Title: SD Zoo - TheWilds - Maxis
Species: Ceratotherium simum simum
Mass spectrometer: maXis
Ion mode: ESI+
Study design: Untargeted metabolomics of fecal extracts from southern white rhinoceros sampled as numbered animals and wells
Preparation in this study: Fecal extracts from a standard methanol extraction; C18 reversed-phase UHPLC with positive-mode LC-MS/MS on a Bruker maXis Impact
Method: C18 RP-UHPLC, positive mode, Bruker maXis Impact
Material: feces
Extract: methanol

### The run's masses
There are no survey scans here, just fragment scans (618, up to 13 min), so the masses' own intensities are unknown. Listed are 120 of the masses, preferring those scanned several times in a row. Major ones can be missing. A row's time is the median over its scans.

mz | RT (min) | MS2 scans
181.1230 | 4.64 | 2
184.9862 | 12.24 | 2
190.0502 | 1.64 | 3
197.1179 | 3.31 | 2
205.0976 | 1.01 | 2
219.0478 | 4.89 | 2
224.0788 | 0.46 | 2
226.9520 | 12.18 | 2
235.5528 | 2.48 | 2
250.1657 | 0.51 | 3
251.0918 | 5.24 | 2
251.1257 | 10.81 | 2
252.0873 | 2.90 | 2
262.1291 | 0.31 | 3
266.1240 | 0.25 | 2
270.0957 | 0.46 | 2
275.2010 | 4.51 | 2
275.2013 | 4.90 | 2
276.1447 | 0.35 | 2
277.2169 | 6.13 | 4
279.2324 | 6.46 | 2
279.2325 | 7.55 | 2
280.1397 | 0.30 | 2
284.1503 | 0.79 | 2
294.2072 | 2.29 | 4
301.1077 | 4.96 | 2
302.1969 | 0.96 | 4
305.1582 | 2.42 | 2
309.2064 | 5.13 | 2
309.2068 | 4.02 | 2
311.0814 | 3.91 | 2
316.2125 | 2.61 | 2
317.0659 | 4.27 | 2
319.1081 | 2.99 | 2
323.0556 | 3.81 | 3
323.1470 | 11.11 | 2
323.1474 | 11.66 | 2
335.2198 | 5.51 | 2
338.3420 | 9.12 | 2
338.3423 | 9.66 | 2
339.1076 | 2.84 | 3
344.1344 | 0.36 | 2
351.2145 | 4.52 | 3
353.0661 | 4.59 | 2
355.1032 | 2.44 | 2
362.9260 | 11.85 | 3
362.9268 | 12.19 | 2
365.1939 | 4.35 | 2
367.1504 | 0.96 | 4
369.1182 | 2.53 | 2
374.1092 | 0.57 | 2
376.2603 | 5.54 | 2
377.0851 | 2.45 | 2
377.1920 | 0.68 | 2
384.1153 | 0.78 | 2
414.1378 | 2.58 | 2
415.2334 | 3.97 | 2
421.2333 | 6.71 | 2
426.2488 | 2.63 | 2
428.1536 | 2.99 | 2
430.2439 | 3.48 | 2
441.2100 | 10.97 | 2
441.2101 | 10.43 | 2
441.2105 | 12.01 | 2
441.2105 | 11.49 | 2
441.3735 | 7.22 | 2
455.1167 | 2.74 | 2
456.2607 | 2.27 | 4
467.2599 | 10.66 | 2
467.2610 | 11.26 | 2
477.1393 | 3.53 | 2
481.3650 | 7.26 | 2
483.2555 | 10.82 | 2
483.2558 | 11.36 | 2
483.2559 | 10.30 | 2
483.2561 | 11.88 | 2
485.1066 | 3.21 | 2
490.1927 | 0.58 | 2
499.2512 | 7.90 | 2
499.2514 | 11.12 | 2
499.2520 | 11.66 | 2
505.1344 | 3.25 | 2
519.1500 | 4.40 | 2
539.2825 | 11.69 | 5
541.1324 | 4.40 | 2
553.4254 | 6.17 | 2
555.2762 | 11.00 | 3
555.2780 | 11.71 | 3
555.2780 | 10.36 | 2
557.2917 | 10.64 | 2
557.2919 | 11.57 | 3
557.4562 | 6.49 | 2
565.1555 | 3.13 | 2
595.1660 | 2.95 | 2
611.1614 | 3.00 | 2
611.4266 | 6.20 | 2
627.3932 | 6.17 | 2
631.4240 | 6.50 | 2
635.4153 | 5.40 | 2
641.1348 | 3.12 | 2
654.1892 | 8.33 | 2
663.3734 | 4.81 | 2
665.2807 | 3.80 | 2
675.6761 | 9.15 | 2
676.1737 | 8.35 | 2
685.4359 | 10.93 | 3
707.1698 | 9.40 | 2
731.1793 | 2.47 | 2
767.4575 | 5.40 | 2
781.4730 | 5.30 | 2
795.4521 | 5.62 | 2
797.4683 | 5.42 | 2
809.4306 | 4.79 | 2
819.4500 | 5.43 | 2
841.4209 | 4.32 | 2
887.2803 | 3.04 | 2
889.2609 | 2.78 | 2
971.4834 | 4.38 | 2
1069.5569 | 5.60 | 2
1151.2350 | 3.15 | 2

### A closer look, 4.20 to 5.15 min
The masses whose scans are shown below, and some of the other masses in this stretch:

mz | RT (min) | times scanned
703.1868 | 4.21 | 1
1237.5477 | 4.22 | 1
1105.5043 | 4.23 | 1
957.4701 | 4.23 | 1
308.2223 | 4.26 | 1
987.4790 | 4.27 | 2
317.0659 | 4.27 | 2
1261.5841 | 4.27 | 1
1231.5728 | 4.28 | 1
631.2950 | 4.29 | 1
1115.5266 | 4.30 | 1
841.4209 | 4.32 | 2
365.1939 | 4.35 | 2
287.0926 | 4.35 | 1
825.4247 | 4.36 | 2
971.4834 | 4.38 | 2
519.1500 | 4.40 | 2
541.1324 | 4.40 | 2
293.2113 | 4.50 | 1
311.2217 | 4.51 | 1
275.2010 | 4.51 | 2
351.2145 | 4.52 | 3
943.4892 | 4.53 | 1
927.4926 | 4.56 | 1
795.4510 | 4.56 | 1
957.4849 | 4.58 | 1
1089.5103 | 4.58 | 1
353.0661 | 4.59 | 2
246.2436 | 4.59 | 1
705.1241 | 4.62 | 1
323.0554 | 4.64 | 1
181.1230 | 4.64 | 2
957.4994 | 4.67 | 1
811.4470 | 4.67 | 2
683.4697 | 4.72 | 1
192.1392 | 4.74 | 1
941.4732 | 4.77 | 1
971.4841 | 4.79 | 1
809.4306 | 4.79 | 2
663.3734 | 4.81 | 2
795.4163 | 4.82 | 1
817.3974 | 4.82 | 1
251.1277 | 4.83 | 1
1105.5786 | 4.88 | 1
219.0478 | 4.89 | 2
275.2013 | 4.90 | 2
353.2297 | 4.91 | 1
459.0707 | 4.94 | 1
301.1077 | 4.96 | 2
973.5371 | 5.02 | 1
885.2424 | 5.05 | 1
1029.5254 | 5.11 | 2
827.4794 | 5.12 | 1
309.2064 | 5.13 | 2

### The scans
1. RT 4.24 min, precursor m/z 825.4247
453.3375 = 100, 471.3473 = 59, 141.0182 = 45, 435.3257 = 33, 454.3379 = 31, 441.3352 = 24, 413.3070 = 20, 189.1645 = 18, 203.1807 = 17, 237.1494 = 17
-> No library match. Formula: undetermined.

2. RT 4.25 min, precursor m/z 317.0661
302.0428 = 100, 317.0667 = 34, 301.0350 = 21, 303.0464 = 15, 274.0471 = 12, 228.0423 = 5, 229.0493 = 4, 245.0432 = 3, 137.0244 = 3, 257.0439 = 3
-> Ion formula C16H13O7+; adduct and structure open. Confidence 0.98. Likely class: Flavonoids. A better scan would help confirm this.
Assigned peaks:
  317.0667 = C16H13O7+ precursor
  302.0428 = C15H10O7+•
  301.0350 = C15H9O7+ (CH4 lost)

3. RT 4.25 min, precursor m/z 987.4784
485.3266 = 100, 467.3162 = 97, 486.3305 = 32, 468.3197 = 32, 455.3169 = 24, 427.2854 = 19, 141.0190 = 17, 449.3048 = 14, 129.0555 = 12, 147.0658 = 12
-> Ion C48H75O21+, likely [M+H]+ of C48H74O21; structure open. Confidence 0.89.
Assigned peaks:
  467.3162 = C30H43O4+
  455.3169 = C29H43O4+
  427.2854 = C27H39O4+
  147.0658 = C6H11O4+
  141.0190 = C6H5O4+
  129.0555 = C6H9O3+

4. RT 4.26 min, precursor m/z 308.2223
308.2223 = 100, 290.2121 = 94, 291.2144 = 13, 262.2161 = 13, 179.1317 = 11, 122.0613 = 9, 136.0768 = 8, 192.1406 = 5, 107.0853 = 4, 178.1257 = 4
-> Ion C18H30NO3+, likely [M+H]+ of C18H29NO3; structure open. Confidence 0.97.
Assigned peaks:
  308.2223 = C18H30NO3+ precursor
  290.2121 = C18H28NO2+ (H2O lost)
  179.1317 = C11H17NO+•
  136.0768 = C8H10NO+
  122.0613 = C7H8NO+
  107.0853 = C8H11+

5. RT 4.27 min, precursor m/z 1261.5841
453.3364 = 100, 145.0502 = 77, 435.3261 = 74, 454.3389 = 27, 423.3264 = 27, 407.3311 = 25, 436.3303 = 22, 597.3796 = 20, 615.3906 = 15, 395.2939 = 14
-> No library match. Formula: undetermined.

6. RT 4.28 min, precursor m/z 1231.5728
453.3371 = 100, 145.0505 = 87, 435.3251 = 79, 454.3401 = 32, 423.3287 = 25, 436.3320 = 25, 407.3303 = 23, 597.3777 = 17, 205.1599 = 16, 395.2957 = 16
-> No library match. Formula: undetermined.

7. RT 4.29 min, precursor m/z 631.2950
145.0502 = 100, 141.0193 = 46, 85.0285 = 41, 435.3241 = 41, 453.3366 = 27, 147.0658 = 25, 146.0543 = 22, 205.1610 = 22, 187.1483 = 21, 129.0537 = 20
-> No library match. Formula: undetermined. By mass alone: 141.0193 C6H5O4+, 85.0285 C4H5O2+.

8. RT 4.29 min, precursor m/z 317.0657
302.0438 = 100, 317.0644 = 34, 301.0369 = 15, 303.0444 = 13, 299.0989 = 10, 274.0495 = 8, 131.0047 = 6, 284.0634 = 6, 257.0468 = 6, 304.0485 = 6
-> Ion formula C16H13O7+; adduct and structure open. Confidence 1.00. Likely class: Flavonoids.
Assigned peaks:
  317.0644 = C16H13O7+ precursor
  302.0438 = C15H10O7+•
  301.0369 = C15H9O7+ (CH4 lost)
  257.0468 = C14H9O5+ (C2H4O2 lost)

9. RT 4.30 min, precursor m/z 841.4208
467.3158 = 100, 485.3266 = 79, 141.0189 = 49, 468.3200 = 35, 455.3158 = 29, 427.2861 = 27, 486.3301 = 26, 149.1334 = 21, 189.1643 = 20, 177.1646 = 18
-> Best ion formula, uncertain: C42H65O17+.

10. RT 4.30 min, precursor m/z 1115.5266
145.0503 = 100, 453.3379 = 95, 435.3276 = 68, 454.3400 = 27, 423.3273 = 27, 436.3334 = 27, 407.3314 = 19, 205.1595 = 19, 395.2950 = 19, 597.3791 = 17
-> Best ion formula, uncertain: C54H83O24+. Confidence 0.74.
Assigned peaks:
  453.3379 = C30H45O3+
  435.3276 = C30H43O2+
  423.3273 = C29H43O2+
  407.3314 = C29H43O+
  395.2950 = C27H39O2+
  205.1595 = C14H21O+
  145.0503 = C6H9O4+

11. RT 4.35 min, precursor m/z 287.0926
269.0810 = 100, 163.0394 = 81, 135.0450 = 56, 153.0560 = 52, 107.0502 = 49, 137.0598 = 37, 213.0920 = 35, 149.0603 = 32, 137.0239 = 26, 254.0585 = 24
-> Ion formula C16H15O5+; adduct and structure open. Confidence 1.00.
Assigned peaks:
  254.0585 = C15H10O4+•
  213.0920 = C14H13O2+ (C2H2O3 lost)
  163.0394 = C9H7O3+
  153.0560 = C8H9O3+
  149.0603 = C9H9O2+
  137.0598 = C8H9O2+
  137.0239 = C7H5O3+
  135.0450 = C8H7O2+
  107.0502 = C7H7O+

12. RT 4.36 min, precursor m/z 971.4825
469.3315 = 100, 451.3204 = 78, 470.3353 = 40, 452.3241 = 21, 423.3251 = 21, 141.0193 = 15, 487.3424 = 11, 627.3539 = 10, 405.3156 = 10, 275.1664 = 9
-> Ion formula C48H75O20+; adduct and structure open. A better scan would help confirm this.

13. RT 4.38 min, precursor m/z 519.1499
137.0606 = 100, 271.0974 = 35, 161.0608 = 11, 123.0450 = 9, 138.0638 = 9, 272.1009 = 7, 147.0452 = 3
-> [M+H]+ of C25H26O12; probably 6'-Malonyl-3-Glu Medicarpin (NMR), COc1ccc2c(c1)OC1c3ccc(OC4OC(COC(=O)CC(=O)O)C(O)C(O)C4O)cc3OCC21 or a near isomer. Confidence 0.90. Likely class: Isoflavonoids.
Assigned peaks:
  271.0974 = C16H15O4+
  161.0608 = C10H9O2+
  137.0606 = C8H9O2+
  123.0450 = C7H7O2+

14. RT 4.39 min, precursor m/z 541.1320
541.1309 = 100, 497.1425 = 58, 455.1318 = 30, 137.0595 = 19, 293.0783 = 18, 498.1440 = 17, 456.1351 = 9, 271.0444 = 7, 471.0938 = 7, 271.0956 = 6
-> Comes out with scan 13, and the two masses fit one molecule, C25H26O12, as [M+H]+ there and [M+Na]+ here. Going by this scan only: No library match. Formula: undetermined. Precursor loses CO2 to 497.1425, C3H2O3 to 455.1318.

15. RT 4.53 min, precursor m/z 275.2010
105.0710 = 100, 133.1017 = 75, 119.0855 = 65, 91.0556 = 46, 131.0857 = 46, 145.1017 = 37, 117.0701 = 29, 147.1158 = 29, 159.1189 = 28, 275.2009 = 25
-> Ion formula C18H27O2+; adduct and structure open. Confidence 1.00. Likely class: Fatty Acyls.
Assigned peaks:
  275.2009 = C18H27O2+ precursor
  145.1017 = C11H13+
  133.1017 = C10H13+
  131.0857 = C10H11+
  119.0855 = C9H11+
  117.0701 = C9H9+
  105.0710 = C8H9+
  91.0556 = C7H7+

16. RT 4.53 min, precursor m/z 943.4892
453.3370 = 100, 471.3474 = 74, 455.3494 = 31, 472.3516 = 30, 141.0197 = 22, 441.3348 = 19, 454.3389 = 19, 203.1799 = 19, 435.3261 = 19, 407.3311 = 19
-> Best ion formula, uncertain: C47H75O19+. Confidence 0.60.
Assigned peaks:
  471.3474 = C30H47O4+
  453.3370 = C30H45O3+
  203.1799 = C15H23+
  141.0197 = C6H5O4+

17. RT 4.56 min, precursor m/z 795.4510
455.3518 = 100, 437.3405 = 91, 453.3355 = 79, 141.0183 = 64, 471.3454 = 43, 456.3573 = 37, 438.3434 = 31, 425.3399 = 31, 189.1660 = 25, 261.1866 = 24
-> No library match. Formula: undetermined. Precursor loses C12H20O10 to 471.3454.

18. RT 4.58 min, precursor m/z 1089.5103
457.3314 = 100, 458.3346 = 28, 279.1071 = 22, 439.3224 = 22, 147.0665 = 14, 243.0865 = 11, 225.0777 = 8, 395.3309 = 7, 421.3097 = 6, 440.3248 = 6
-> Ion formula C52H81O24+; adduct and structure open. A better scan would help confirm this.

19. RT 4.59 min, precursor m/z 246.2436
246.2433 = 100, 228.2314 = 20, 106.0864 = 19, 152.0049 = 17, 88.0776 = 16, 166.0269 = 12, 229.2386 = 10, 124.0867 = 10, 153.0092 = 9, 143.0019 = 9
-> Best ion formula, uncertain: C14H32NO2+.

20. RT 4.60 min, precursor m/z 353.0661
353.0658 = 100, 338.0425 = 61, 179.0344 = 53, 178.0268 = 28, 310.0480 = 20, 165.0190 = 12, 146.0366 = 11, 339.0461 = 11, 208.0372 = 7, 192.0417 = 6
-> [M+H]+, C19H12O7, COc1cc2cc(Oc3ccc4ccc(=O)oc4c3)c(=O)oc2cc1O, Daphnoretin [level 2] No standard was run, so an isomer is possible. Belongs to Phenylpropanoids and polyketides / Coumarins and derivatives.
Assigned peaks:
  353.0658 = C19H13O7+ precursor
  338.0425 = C18H10O7+•
  310.0480 = C17H10O6+•
  208.0372 = C10H8O5+•
  179.0344 = C9H7O4+
  178.0268 = C9H6O4+•
  165.0190 = C8H5O4+
  146.0366 = C9H6O2+•

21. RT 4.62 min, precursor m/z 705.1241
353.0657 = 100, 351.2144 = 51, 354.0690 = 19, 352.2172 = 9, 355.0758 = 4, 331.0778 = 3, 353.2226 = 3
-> Appears at about the same time as scan 20, and together they fit one molecule, C19H12O7, as [M+H]+ there and [2M+H]+ here. The ion is then C38H25O14+.

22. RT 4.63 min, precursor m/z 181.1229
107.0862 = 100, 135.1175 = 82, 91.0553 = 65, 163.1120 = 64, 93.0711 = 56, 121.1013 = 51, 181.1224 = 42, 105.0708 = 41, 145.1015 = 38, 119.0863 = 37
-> [M+H]+ of C11H16O2. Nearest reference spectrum Dihydroactinidiolide, CC1(C)CCCC2(C)OC(=O)C=C12; the fit is partial, so an isomer is as likely. (Benzofurans).
Assigned peaks:
  181.1224 = C11H17O2+ precursor
  163.1120 = C11H15O+ (H2O lost)
  145.1015 = C11H13+ (2 H2O lost)
  135.1175 = C10H15+ (CH2O2 lost)
  121.1013 = C9H13+ (C2H4O2 lost)
  119.0863 = C9H11+ (C2H6O2 lost)
  107.0862 = C8H11+ (C3H6O2 lost)
  105.0708 = C8H9+ (C3H8O2 lost)
  93.0711 = C7H9+ (C4H8O2 lost)
  91.0553 = C7H7+ (C4H10O2 lost)

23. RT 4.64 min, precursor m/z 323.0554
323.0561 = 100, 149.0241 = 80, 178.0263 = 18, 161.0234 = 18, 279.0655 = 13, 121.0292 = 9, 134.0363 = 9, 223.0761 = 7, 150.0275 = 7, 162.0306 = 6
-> Ion C18H11O6+, likely [M+H]+ of C18H10O6; structure open. Confidence 0.98. Likely class: Coumarins and derivatives.
Assigned peaks:
  323.0561 = C18H11O6+ precursor
  279.0655 = C17H11O4+ (CO2 lost)
  223.0761 = C15H11O2+ (C3O4 lost)
  178.0263 = C9H6O4+•
  161.0234 = C9H5O3+
  149.0241 = C8H5O3+
  134.0363 = C8H6O2+•
  121.0292 = C7H5O2+
Candidates for C18H10O6 [M+H]+, with the chance of each:
  15% Edgeworin, O=c1ccc2ccc(Oc3cc4ccc(O)cc4oc3=O)cc2o1
  7% 7-hydroxy-6-(2-oxochromen-7-yl)oxychromen-2-one, O=c1ccc2ccc(Oc3cc4ccc(=O)oc4cc3O)cc2o1
  5% 4-hydroxy-3-(2-oxochromen-3-yl)oxychromen-2-one, O=c1oc2ccccc2cc1Oc1c(O)c2ccccc2oc1=O
  4% 8-hydroxy-7-(2-oxochromen-7-yl)oxychromen-2-one, O=c1ccc2ccc(Oc3ccc4ccc(=O)oc4c3O)cc2o1
  4% O=c1ccc2ccc(Oc3c(O)ccc4ccc(=O)oc34)cc2o1 (in silico)
  65% none of these

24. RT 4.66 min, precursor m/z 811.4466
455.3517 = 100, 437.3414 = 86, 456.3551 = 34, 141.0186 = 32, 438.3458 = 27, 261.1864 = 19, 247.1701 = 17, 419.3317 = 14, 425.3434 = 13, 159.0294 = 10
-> Ion formula C42H67O15+; adduct and structure open.

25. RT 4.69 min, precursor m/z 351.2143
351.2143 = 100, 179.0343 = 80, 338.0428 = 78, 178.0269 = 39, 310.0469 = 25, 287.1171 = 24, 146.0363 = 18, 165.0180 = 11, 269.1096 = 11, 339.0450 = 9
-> Best ion formula, uncertain: C18H32NaO5+. This spectrum alone may not be enough to confirm it.

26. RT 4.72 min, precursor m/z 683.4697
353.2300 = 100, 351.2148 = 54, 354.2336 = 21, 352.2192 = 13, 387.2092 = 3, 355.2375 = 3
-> Best ion formula, uncertain: C36H68NaO10+. Confidence 0.52.
Assigned peaks:
  353.2300 = C27H29+
  351.2148 = C18H32NaO5+

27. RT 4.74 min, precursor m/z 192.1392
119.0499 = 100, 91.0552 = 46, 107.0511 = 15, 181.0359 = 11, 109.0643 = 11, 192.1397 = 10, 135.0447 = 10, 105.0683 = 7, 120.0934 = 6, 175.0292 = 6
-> Ion formula C12H18NO+; adduct and structure open. Confidence 0.98. Likely class: Benzene and substituted derivatives. A better scan would help confirm this.
Assigned peaks:
  192.1397 = C12H18NO+ precursor
  119.0499 = C8H7O+ (C4H11N lost)
  91.0552 = C7H7+

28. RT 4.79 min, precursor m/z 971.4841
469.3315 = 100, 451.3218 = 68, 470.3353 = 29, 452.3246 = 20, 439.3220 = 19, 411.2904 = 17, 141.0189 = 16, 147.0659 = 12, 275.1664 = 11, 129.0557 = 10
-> Ion formula C48H75O20+; adduct and structure open. Confidence 0.98. Likely class: Prenol lipids.
Assigned peaks:
  451.3218 = C30H43O3+
  439.3220 = C29H43O3+
  411.2904 = C27H39O3+
  275.1664 = C17H23O3+
  147.0659 = C6H11O4+
  141.0189 = C6H5O4+
  129.0557 = C6H9O3+

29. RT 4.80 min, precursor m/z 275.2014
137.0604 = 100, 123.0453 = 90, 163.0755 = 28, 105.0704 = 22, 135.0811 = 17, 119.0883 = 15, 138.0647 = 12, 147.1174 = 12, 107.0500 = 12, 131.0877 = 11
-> Ion formula C18H27O2+; adduct and structure open. Confidence 0.98.
Assigned peaks:
  163.0755 = C10H11O2+
  147.1174 = C11H15+
  137.0604 = C8H9O2+
  135.0811 = C9H11O+
  123.0453 = C7H7O2+
  107.0500 = C7H7O+
  105.0704 = C8H9+

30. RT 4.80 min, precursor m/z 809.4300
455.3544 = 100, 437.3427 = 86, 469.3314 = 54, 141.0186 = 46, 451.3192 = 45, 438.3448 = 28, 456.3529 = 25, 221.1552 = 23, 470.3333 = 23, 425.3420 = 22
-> Best ion formula, uncertain: C42H65O15+. Confidence 0.54.
Assigned peaks:
  455.3544 = C30H47O3+
  437.3427 = C30H45O2+
  425.3420 = C29H45O2+
  221.1552 = C14H21O2+
  141.0186 = C6H5O4+

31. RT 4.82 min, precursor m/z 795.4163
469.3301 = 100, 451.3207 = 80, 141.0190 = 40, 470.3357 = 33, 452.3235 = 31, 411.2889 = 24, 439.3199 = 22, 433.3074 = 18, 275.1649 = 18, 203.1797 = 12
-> Ion formula C41H63O15+; adduct and structure open. This ion alone may not settle the call.

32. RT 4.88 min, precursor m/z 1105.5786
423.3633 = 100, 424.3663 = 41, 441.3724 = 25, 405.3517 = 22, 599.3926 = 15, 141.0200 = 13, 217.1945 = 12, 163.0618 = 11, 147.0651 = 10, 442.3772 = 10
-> Ion formula C54H89O23+; adduct and structure open. A better scan would help confirm this.

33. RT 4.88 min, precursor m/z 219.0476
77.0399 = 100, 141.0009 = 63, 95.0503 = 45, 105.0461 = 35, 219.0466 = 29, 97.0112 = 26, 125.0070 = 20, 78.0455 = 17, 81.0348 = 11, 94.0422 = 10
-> [M+H]+ of C12H10O2S: Diphenylsulfone, O=S(=O)(c1ccccc1)c1ccccc1. Confidence 0.94. Likely class: Benzene and substituted derivatives.
Assigned peaks:
  219.0466 = C12H11O2S+ precursor
  141.0009 = C6H5O2S+ (piece *S(=O)(=O)c1ccccc1)
  125.0070 = C6H5OS+ (C6H6O lost)
  97.0112 = C5H5S+
  95.0503 = C6H7O+
  81.0348 = C5H5O+
  77.0399 = C6H5+ phenyl
Candidates for C12H10O2S [M+H]+, with the chance of each:
  94% Diphenylsulfone, O=S(=O)(c1ccccc1)c1ccccc1
  6% none of these

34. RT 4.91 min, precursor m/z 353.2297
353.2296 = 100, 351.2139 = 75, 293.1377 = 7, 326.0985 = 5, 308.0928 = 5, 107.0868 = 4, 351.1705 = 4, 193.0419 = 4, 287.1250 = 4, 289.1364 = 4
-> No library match. Tentative formulas, best first: C15H33N2O7+ 0.35. By mass alone: 107.0868 C8H11+.

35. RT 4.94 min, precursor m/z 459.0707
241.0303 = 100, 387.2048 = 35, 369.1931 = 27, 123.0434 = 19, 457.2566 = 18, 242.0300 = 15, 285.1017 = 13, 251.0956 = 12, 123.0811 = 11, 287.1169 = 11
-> Elutes with scan 33, and together they fit one molecule, C12H10O2S, as [M+H]+ there and [2M+Na]+ here. [2M+Na]+ of C12H10O2S, probably Diphenylsulfone, O=S(=O)(c1ccccc1)c1ccccc1. Confidence 0.89. Likely class: Benzene and substituted derivatives. This ion alone may not settle the call.
Assigned peaks:
  123.0811 = C8H11O+
  123.0434 = C5H8NaO2+

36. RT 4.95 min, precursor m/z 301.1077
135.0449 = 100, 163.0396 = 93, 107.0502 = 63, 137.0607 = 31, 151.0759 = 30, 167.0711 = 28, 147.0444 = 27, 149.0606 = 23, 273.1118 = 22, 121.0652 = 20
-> Ion C17H17O5+, likely [M+H]+ of C17H16O5; structure open. Confidence 0.99. Likely class: Isoflavonoids.
Assigned peaks:
  167.0711 = C9H11O3+
  163.0396 = C9H7O3+
  151.0759 = C9H11O2+
  149.0606 = C9H9O2+
  147.0444 = C9H7O2+
  137.0607 = C8H9O2+
  135.0449 = C8H7O2+
  121.0652 = C8H9O+
  107.0502 = C7H7O+
Candidates for C17H16O5 [M+H]+, with the chance of each:
  11% COc1ccc(C2COc3cc(O)ccc3C2=O)c(OC)c1
  89% none of these

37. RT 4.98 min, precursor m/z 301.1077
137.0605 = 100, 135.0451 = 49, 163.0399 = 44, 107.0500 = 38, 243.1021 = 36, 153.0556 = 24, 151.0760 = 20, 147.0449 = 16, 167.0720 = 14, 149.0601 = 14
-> Ion C17H17O5+, likely [M+H]+ of C17H16O5; structure open. Confidence 0.90. Likely class: Isoflavonoids. A better scan would help confirm this.
Assigned peaks:
  243.1021 = C15H15O3+ (C2H2O2 lost)
  167.0720 = C9H11O3+
  163.0399 = C9H7O3+
  153.0556 = C8H9O3+
  151.0760 = C9H11O2+
  149.0601 = C9H9O2+
  147.0449 = C9H7O2+
  137.0605 = C8H9O2+
  135.0451 = C8H7O2+
  107.0500 = C7H7O+
Candidates for C17H16O5 [M+H]+, with the chance of each:
  10% COc1ccc(C2COc3cc(O)ccc3C2=O)c(OC)c1
  90% none of these

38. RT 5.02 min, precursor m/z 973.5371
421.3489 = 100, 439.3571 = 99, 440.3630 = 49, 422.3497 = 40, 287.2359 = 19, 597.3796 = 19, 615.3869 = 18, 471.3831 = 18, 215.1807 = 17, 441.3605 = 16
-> Ion formula C49H81O19+; adduct and structure open. A better scan would help confirm this.

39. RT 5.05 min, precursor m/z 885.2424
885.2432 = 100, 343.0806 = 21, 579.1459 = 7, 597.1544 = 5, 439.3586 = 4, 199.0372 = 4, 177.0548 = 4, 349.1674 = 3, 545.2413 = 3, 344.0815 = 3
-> Best ion formula, uncertain: C40H46NaO21+. Confidence 0.53.
Assigned peaks:
  885.2432 = C40H46NaO21+ precursor
  579.1459 = C19H31O20+
  349.1674 = C19H25O6+
  343.0806 = C16H16NaO7+
  199.0372 = C10H8NaO3+
  177.0548 = C10H9O3+
Candidates for C40H46O21 [M+Na]+, with the chance of each:
  15% COc1cc(C=CC(=O)OCC2OC(COC(C)=O)(OC3OC(COC(C)=O)C(OC(C)=O)C(O)C3OC(C)=O)C(OC(=O)C=Cc3ccc(O)c(OC)c3)C2O)ccc1O
  5% COc1cc(C=CC(=O)OCC2OC(COC(C)=O)(OC3OC(COC(C)=O)C(OC(C)=O)C(OC(C)=O)C3O)C(OC(=O)C=Cc3ccc(O)c(OC)c3)C2O)ccc1O
  5% COc1cc(C=CC(=O)OCC2OC(COC(C)=O)(OC3OC(COC(C)=O)C(O)C(OC(C)=O)C3OC(C)=O)C(OC(=O)C=Cc3ccc(O)c(OC)c3)C2O)ccc1O
  75% none of these

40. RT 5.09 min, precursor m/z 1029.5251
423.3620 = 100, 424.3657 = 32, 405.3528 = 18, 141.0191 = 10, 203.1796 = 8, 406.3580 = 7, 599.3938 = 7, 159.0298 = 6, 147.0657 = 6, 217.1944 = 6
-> Best ion formula, uncertain: C51H81O21+. A better scan would help confirm this.

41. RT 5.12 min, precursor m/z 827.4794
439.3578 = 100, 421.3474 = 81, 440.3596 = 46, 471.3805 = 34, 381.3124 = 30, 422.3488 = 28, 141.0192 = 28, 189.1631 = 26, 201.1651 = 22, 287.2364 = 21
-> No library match. Formula: undetermined.

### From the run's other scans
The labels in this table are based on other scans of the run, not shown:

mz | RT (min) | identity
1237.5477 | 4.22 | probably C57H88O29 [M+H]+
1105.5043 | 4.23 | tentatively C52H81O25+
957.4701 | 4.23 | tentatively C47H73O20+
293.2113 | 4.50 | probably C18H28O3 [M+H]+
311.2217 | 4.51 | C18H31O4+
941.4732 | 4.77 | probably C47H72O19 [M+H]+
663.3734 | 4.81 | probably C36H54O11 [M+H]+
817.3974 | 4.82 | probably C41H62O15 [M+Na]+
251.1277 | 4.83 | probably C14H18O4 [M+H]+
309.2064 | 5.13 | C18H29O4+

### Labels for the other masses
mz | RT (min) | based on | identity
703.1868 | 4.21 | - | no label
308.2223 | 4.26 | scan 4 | probably C18H29NO3 [M+H]+
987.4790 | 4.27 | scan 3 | probably C48H74O21 [M+H]+
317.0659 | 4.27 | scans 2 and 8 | probably C16H13O7+
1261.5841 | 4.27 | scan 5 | no label
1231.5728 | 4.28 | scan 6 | no label
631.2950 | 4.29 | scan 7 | no label
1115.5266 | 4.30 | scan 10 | tentatively C54H83O24+
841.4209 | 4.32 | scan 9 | tentatively C42H65O17+
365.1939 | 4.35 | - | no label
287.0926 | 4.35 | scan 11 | C16H15O5+
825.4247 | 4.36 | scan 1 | no label
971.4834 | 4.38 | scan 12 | probably C48H75O20+
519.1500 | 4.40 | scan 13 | likely 6'-Malonyl-3-Glu Medicarpin (NMR) or an isomer, C25H26O12 [M+H]+
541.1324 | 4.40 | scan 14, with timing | probably [M+Na]+ of the molecule that gives 519.1500 (likely 6'-Malonyl-3-Glu Medicarpin (NMR) or an isomer)
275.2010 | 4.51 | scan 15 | C18H27O2+
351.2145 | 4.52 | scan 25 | tentatively C18H32NaO5+
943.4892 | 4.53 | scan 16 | tentatively C47H75O19+
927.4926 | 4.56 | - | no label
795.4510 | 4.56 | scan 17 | no label
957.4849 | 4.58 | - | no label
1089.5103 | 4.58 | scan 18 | probably C52H81O24+
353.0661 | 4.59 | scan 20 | putatively Daphnoretin, C19H12O7 [M+H]+
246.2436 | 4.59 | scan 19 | tentatively C14H32NO2+
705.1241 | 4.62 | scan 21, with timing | probably [2M+H]+ of the molecule that gives 353.0661 (putatively Daphnoretin)
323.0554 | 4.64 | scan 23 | probably C18H10O6 [M+H]+
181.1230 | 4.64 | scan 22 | tentatively Dihydroactinidiolide or an isomer, C11H16O2 [M+H]+
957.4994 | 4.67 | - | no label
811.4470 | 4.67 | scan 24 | probably C42H67O15+
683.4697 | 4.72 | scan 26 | tentatively C36H68NaO10+
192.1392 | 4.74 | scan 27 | probably C12H18NO+
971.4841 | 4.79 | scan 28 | C48H75O20+
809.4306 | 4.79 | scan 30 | tentatively C42H65O15+
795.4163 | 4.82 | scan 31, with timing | probably [M+H]+ of the molecule that gives 817.3974 (C41H62O15)
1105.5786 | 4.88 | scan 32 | probably C54H89O23+
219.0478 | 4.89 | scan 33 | Diphenylsulfone, C12H10O2S [M+H]+, usually a lab contaminant
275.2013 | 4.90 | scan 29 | C18H27O2+
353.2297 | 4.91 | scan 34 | no label
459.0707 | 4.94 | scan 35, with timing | probably [2M+Na]+ of the molecule that gives 219.0478 (Diphenylsulfone), usually a lab contaminant
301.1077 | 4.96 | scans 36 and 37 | probably C17H16O5 [M+H]+
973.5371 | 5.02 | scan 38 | probably C49H81O19+
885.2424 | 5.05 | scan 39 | tentatively C40H46NaO21+
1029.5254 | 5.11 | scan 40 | tentatively C51H81O21+
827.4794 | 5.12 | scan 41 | no label

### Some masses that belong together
- At 4.40 min, 2 masses probably come from one molecule, likely 6'-Malonyl-3-Glu Medicarpin (NMR) or an isomer (C25H26O12): 519.1500 [M+H]+ and 541.1324 [M+Na]+.
- At 4.59 min, 2 masses probably come from one molecule, putatively Daphnoretin (C19H12O7): 353.0661 [M+H]+ and 705.1241 [2M+H]+.
- At 4.82 min, 2 masses probably come from one molecule, C41H62O15: 817.3974 [M+Na]+ and 795.4163 [M+H]+.
- At 4.89 min, 2 masses probably come from one molecule, Diphenylsulfone (C12H10O2S), usually a lab contaminant: 219.0478 [M+H]+ and 459.0707 [2M+Na]+.